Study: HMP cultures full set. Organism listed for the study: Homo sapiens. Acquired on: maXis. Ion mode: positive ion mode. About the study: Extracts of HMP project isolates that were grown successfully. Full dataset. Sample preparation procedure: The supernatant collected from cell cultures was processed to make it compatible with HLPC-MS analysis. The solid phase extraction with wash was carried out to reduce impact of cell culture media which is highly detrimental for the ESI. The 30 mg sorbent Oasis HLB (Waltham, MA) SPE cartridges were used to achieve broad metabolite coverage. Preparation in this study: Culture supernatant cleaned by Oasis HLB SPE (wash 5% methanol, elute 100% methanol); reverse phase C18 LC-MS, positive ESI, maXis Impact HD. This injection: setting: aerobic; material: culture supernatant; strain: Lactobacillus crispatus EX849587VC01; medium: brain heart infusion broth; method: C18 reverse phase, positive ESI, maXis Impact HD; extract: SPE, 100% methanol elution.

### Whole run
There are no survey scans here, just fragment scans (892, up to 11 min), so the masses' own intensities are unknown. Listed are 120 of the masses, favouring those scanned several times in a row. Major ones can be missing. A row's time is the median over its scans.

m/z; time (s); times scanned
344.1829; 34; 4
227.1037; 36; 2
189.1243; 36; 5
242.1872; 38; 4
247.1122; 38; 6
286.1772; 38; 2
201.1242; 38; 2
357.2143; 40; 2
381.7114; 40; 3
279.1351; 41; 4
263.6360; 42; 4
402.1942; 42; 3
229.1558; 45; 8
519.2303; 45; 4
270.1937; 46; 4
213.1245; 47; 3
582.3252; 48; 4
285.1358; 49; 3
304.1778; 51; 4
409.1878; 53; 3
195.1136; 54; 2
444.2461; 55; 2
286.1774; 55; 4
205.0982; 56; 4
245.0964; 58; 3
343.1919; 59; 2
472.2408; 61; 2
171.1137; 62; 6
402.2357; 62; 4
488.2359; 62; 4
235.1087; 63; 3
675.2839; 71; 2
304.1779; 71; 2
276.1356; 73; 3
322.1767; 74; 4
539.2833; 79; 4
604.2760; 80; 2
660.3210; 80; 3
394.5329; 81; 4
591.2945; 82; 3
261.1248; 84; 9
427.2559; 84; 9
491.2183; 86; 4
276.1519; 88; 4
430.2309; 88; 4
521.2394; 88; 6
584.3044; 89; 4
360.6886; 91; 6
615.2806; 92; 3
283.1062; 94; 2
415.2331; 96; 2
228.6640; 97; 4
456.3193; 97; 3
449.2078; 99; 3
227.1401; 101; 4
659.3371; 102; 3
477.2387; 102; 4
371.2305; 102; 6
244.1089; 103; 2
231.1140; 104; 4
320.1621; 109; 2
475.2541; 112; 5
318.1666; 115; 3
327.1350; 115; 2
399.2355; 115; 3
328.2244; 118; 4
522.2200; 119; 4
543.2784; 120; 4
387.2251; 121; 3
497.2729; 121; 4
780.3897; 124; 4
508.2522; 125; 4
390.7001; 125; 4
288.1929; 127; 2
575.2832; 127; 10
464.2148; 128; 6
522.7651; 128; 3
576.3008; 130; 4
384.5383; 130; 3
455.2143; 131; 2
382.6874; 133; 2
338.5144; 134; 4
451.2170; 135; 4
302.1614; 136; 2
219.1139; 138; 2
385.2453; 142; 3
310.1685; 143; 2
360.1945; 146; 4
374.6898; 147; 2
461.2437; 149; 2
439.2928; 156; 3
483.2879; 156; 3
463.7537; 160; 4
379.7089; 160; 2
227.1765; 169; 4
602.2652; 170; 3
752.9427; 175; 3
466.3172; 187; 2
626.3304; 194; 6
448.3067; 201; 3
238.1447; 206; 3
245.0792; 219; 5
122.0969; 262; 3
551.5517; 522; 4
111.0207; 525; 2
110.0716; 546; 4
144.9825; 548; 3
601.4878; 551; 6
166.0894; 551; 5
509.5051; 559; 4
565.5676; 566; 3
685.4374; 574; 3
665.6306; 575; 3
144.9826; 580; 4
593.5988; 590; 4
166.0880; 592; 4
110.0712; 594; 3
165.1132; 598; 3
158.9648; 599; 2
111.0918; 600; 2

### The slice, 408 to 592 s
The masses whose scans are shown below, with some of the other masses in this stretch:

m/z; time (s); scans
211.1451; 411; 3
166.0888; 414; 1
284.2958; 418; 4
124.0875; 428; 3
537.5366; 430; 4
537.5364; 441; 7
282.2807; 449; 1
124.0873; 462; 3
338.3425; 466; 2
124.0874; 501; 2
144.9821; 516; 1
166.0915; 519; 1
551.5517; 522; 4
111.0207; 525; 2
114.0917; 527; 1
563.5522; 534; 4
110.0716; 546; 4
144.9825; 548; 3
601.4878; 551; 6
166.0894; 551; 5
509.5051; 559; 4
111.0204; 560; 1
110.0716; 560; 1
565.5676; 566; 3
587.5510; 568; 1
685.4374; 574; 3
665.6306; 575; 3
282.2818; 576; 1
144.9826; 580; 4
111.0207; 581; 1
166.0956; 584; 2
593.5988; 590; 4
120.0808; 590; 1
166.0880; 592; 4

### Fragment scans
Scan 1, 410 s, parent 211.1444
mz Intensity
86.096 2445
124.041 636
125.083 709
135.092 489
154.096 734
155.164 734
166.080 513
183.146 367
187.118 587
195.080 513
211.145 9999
C11H19N2O2+; most likely C11H18N2O2 as [M+H]+. No structure assigned.

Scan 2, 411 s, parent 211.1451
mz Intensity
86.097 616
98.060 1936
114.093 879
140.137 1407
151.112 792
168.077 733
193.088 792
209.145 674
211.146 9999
C11H19N2O2+; most likely C11H18N2O2 as [M+H]+. No structure assigned.
Peak formulas, by exact mass:
  151.112 C10H15O+ (loss of CH4N2O)
  114.093 C6H12NO+ (loss of C5H7NO)
  98.060 C5H8NO+
  86.097 C5H12N+
Candidates for C11H18N2O2 [M+H]+, with the chance of each:
  0.35 Cyclo(proline-leucine), CC(C)CC1NC(=O)C2CCCN2C1=O
  0.65 none of these

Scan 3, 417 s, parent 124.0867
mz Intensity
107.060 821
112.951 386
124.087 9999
C6H10N3+; most likely C6H9N3 as [M+H]+. No structure assigned. A better scan would help confirm this.
Peak formulas, by exact mass:
  124.087 C6H10N3+ precursor
  107.060 C6H7N2+ (loss of NH3)
Candidates for C6H9N3 [M+H]+, with the chance of each:
  0.25 3,5-Dimethylpyrazin-2-amine, Cc1cnc(N)c(C)n1
  0.08 5-isocyano-3-methyl-1,4,5,6-tetrahydropyridazine, [C-]#[N+]C1CNN=C(C)C1
  0.67 none of these

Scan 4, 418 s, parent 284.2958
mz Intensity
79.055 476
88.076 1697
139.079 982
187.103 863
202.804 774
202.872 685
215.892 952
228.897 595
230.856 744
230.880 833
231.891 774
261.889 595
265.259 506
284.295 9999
Ion formula probably C18H38NO+.

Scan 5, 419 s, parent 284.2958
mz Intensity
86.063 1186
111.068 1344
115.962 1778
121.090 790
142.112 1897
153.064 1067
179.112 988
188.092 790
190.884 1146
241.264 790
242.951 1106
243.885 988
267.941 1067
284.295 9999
Ion formula probably C18H38NO+. A better scan would help confirm this.

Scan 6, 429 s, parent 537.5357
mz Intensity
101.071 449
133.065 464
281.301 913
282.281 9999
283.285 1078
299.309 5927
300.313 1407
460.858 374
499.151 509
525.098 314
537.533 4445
Tentatively N-[2-(hexadecanoylamino)ethyl]hexadecanamide, CCCCCCCCCCCCCCCC(=O)NCCNC(=O)CCCCCCCCCCCCCCC or a related isomer (C34H68N2O2, [M+H]+). A better scan would help confirm this.
Peak formulas, by exact mass:
  537.533 C34H69N2O2+ precursor
  299.309 C18H39N2O+
  282.281 C18H36NO+
  133.065 C9H9O+
  101.071 C4H9N2O+

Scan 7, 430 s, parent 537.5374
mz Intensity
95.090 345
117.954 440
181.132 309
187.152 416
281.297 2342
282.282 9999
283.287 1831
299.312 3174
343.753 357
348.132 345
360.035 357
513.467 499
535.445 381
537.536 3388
Composition C34H69N2O2+; not identified further. A better scan would help confirm this. Much of the strong signal is not assigned to this ion.

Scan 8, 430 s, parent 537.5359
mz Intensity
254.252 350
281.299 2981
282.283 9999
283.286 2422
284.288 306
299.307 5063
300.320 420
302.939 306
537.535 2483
Ion formula probably C34H69N2O2+. A better scan would help confirm this. Much of the strong signal is not assigned to this ion.

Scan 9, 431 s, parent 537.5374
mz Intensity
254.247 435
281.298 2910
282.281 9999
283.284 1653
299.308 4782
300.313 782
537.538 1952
Tentatively N-[2-(hexadecanoylamino)ethyl]hexadecanamide, CCCCCCCCCCCCCCCC(=O)NCCNC(=O)CCCCCCCCCCCCCCC or a related isomer (C34H68N2O2, [M+H]+).
Peak formulas, by exact mass:
  537.538 C34H69N2O2+ precursor
  299.308 C18H39N2O+
  282.281 C18H36NO+
  281.298 C18H37N2+

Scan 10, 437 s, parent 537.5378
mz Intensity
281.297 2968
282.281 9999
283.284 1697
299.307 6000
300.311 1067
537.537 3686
Tentatively N-[2-(hexadecanoylamino)ethyl]hexadecanamide, CCCCCCCCCCCCCCCC(=O)NCCNC(=O)CCCCCCCCCCCCCCC or a related isomer (C34H68N2O2, [M+H]+).
Peak formulas, by exact mass:
  537.537 C34H69N2O2+ precursor
  299.307 C18H39N2O+
  282.281 C18H36NO+
  281.297 C18H37N2+

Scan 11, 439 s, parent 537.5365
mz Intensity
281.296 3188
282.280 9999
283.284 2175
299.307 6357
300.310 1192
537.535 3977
Tentatively N-[2-(hexadecanoylamino)ethyl]hexadecanamide, CCCCCCCCCCCCCCCC(=O)NCCNC(=O)CCCCCCCCCCCCCCC or a related isomer (C34H68N2O2, [M+H]+).
Peak formulas, by exact mass:
  537.535 C34H69N2O2+ precursor
  299.307 C18H39N2O+
  282.280 C18H36NO+
  281.296 C18H37N2+

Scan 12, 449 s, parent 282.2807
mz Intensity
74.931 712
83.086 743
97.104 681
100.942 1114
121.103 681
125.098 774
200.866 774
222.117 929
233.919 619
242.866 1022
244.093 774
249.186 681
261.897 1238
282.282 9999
Ion formula probably C18H36NO+. A better scan would help confirm this.

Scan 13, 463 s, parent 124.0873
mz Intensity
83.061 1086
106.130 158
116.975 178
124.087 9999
Composition C6H10N3+; not identified further.
Peak formulas, by exact mass:
  124.087 C6H10N3+ precursor
  83.061 C4H7N2+ (loss of C2H3N)

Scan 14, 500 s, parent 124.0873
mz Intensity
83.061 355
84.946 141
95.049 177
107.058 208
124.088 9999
Composition C6H10N3+; not identified further.
Peak formulas, by exact mass:
  124.088 C6H10N3+ precursor
  95.049 C4H5N3+•
  83.061 C4H7N2+ (loss of C2H3N)

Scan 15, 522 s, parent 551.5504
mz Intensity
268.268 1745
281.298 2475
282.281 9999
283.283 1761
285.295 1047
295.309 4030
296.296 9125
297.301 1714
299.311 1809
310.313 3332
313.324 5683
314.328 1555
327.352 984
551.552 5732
Tentatively N-[2-(hexadecanoylamino)ethyl]heptadecanamide, CCCCCCCCCCCCCCCCC(=O)NCCNC(=O)CCCCCCCCCCCCCCC or a related isomer (C35H70N2O2, [M+H]+).
Peak formulas, by exact mass:
  551.552 C35H71N2O2+ precursor
  313.324 C19H41N2O+
  310.313 C20H40NO+
  296.296 C19H38NO+
  282.281 C18H36NO+
  281.298 C18H37N2+

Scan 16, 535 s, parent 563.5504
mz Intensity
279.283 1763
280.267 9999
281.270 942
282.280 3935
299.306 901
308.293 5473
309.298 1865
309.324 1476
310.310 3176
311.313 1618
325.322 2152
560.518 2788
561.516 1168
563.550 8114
Ion formula probably C36H71N2O2+.
Peak formulas, by exact mass:
  563.550 C36H71N2O2+ precursor
  325.322 C20H41N2O+
  310.310 C20H40NO+
  299.306 C18H39N2O+
  282.280 C18H36NO+
  280.267 C18H34NO+
  279.283 C18H35N2+
Candidates for C36H70N2O2 [M+H]+, with the chance of each:
  0.20 N-[2-(hexadecanoylamino)ethyl]octadec-9-enamide, CCCCCCCCC=CCCCCCCCC(=O)NCCNC(=O)CCCCCCCCCCCCCCC
  0.80 none of these

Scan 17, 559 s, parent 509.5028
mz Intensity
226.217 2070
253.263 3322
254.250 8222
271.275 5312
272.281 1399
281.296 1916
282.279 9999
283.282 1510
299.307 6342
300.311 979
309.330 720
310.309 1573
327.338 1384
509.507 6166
C32H65N2O2+; most likely C32H64N2O2 as [M+H]+. No structure assigned.
Peak formulas, by exact mass:
  509.507 C32H65N2O2+ precursor
  327.338 C20H43N2O+
  310.309 C20H40NO+
  309.330 C20H41N2+
  299.307 C18H39N2O+
  282.279 C18H36NO+
  281.296 C18H37N2+
  271.275 C16H35N2O+
  254.250 C16H32NO+
  253.263 C16H33N2+
  226.217 C14H28NO+
Candidates for C32H64N2O2 [M+H]+, with the chance of each:
  0.50 N-[2-(tetradecanoylamino)ethyl]hexadecanamide, CCCCCCCCCCCCCCCC(=O)NCCNC(=O)CCCCCCCCCCCCC
  0.50 none of these

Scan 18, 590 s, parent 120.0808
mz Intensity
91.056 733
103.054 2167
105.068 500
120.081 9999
Composition C8H10N+; not identified further.
Peak formulas, by exact mass:
  120.081 C8H10N+ precursor
  103.054 C8H7+ (loss of NH3)
  91.056 C7H7+ (loss of CH3N)

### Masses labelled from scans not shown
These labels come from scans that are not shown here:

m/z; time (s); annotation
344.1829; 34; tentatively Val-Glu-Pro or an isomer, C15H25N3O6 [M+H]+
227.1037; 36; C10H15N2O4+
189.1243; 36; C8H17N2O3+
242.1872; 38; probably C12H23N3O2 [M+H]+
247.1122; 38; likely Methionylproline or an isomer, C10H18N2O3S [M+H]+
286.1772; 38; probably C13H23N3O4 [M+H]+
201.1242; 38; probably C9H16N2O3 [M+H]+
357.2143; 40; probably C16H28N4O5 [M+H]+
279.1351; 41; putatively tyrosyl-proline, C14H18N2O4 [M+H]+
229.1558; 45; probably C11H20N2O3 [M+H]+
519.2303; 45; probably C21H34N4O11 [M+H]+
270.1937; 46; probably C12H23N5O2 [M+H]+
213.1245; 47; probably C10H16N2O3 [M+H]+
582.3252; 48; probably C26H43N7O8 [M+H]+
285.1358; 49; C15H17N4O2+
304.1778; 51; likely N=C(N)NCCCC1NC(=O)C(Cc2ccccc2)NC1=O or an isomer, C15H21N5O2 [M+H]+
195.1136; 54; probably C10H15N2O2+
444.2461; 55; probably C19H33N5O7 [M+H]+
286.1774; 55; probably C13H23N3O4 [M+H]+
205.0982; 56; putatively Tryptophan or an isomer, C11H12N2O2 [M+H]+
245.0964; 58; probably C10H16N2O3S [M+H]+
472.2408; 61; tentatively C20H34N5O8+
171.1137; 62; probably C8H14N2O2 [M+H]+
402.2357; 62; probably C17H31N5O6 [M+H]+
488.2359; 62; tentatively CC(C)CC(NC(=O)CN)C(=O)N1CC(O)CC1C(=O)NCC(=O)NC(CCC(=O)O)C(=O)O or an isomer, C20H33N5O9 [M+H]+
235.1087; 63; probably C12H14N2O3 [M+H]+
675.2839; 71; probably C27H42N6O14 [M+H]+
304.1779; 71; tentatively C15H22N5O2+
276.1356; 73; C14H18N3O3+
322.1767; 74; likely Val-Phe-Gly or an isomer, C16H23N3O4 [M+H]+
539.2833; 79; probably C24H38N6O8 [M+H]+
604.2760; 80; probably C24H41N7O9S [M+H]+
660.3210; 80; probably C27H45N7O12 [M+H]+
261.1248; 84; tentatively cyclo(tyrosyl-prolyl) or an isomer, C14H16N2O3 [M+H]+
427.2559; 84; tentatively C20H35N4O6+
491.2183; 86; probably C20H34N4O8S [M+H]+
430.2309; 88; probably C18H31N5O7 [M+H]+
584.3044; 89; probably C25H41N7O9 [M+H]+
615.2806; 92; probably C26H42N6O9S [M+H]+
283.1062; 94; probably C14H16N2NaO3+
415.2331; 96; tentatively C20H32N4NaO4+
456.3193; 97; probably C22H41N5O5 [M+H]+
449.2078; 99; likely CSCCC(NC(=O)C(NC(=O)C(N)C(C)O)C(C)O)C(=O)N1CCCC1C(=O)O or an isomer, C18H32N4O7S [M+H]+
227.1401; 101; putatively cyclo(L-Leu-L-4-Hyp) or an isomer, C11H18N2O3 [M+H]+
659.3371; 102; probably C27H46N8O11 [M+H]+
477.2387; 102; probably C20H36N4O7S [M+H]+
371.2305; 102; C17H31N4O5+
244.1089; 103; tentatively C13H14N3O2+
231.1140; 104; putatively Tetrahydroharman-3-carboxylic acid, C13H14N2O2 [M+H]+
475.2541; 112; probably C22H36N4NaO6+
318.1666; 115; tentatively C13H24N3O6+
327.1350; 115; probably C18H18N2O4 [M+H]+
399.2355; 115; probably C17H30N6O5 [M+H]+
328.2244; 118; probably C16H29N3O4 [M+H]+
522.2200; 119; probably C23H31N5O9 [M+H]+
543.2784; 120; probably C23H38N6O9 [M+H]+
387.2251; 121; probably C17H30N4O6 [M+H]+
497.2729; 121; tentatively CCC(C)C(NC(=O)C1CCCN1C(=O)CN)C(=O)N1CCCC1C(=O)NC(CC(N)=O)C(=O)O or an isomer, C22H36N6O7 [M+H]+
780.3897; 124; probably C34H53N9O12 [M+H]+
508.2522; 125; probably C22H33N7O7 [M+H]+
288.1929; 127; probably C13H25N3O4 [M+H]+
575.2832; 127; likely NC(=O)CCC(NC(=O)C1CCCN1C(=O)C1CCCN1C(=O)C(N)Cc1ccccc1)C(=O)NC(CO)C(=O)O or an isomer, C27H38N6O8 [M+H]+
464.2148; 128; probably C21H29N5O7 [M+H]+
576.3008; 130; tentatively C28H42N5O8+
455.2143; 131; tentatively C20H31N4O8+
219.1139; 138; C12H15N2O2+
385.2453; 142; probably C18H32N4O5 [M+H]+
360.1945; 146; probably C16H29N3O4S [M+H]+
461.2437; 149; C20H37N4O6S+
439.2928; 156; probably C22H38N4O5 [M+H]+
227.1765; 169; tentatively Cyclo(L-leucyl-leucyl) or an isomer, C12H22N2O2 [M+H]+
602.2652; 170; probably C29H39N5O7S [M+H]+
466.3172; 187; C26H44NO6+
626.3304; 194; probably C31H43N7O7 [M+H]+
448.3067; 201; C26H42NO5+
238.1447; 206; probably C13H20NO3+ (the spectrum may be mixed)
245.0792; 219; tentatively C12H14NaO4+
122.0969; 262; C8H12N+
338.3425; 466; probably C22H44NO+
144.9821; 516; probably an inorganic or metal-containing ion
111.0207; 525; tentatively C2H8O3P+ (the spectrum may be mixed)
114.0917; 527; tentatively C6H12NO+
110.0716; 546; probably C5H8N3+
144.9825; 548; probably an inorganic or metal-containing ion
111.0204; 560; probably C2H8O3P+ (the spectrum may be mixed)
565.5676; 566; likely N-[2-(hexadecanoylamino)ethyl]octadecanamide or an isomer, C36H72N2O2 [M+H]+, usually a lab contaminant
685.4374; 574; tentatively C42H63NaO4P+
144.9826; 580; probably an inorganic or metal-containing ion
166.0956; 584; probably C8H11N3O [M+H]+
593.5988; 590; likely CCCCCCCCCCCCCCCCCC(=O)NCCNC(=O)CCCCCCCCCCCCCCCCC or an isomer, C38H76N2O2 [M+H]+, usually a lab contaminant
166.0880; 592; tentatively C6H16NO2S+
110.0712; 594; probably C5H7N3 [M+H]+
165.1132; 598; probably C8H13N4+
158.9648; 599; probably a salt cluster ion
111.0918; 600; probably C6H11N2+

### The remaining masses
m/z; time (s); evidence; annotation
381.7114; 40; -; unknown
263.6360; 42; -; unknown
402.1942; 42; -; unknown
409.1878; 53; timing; probably [2M+H]+ of the molecule that gives 205.0982 (putatively Tryptophan or an isomer)
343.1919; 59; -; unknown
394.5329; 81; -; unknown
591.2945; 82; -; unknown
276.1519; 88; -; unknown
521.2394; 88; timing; probably [2M+H]+ of the molecule that gives 261.1248 (tentatively cyclo(tyrosyl-prolyl) or an isomer)
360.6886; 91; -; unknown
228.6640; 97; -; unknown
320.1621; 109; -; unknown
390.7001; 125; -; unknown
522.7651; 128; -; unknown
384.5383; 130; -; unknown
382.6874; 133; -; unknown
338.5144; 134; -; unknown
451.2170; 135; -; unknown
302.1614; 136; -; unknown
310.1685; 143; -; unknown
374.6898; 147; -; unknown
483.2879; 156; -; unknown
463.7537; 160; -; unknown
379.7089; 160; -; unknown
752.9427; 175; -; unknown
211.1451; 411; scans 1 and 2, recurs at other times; probably C11H18N2O2 [M+H]+ (perhaps background, or a peak's tail)
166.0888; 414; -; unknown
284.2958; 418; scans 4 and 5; tentatively C18H38NO+
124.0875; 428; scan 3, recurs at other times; probably C6H9N3 [M+H]+ (perhaps background, or a peak's tail)
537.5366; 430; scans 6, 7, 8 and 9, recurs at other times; tentatively N-[2-(hexadecanoylamino)ethyl]hexadecanamide or an isomer, C34H68N2O2 [M+H]+, usually a lab contaminant (perhaps background, or a peak's tail)
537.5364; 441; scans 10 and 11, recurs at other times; tentatively N-[2-(hexadecanoylamino)ethyl]hexadecanamide or an isomer, C34H68N2O2 [M+H]+, usually a lab contaminant (perhaps background, or a peak's tail)
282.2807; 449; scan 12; tentatively C18H36NO+
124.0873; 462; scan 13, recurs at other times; C6H10N3+ (perhaps background, or a peak's tail)
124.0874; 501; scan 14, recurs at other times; C6H10N3+ (perhaps background, or a peak's tail)
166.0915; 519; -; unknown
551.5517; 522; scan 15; tentatively N-[2-(hexadecanoylamino)ethyl]heptadecanamide or an isomer, C35H70N2O2 [M+H]+, usually a lab contaminant
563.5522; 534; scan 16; tentatively C36H71N2O2+
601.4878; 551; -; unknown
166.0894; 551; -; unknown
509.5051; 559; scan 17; probably C32H64N2O2 [M+H]+
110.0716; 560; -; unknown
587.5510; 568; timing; probably [M+Na]+ of the molecule that gives 565.5676 (likely N-[2-(hexadecanoylamino)ethyl]octadecanamide or an isomer), usually a lab contaminant
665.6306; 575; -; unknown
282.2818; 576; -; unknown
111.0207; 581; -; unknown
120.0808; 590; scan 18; C8H10N+

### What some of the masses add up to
- At 56 s, 2 masses probably come from one molecule, putatively Tryptophan or an isomer (C11H12N2O2): 205.0982 [M+H]+ and 409.1878 [2M+H]+.
- At 84 s, 2 masses probably come from one molecule, tentatively cyclo(tyrosyl-prolyl) or an isomer (C14H16N2O3): 261.1248 [M+H]+ and 521.2394 [2M+H]+.
- At 566 s, 2 masses probably come from one molecule, likely N-[2-(hexadecanoylamino)ethyl]octadecanamide or an isomer (C36H72N2O2), usually a lab contaminant: 565.5676 [M+H]+ and 587.5510 [M+Na]+.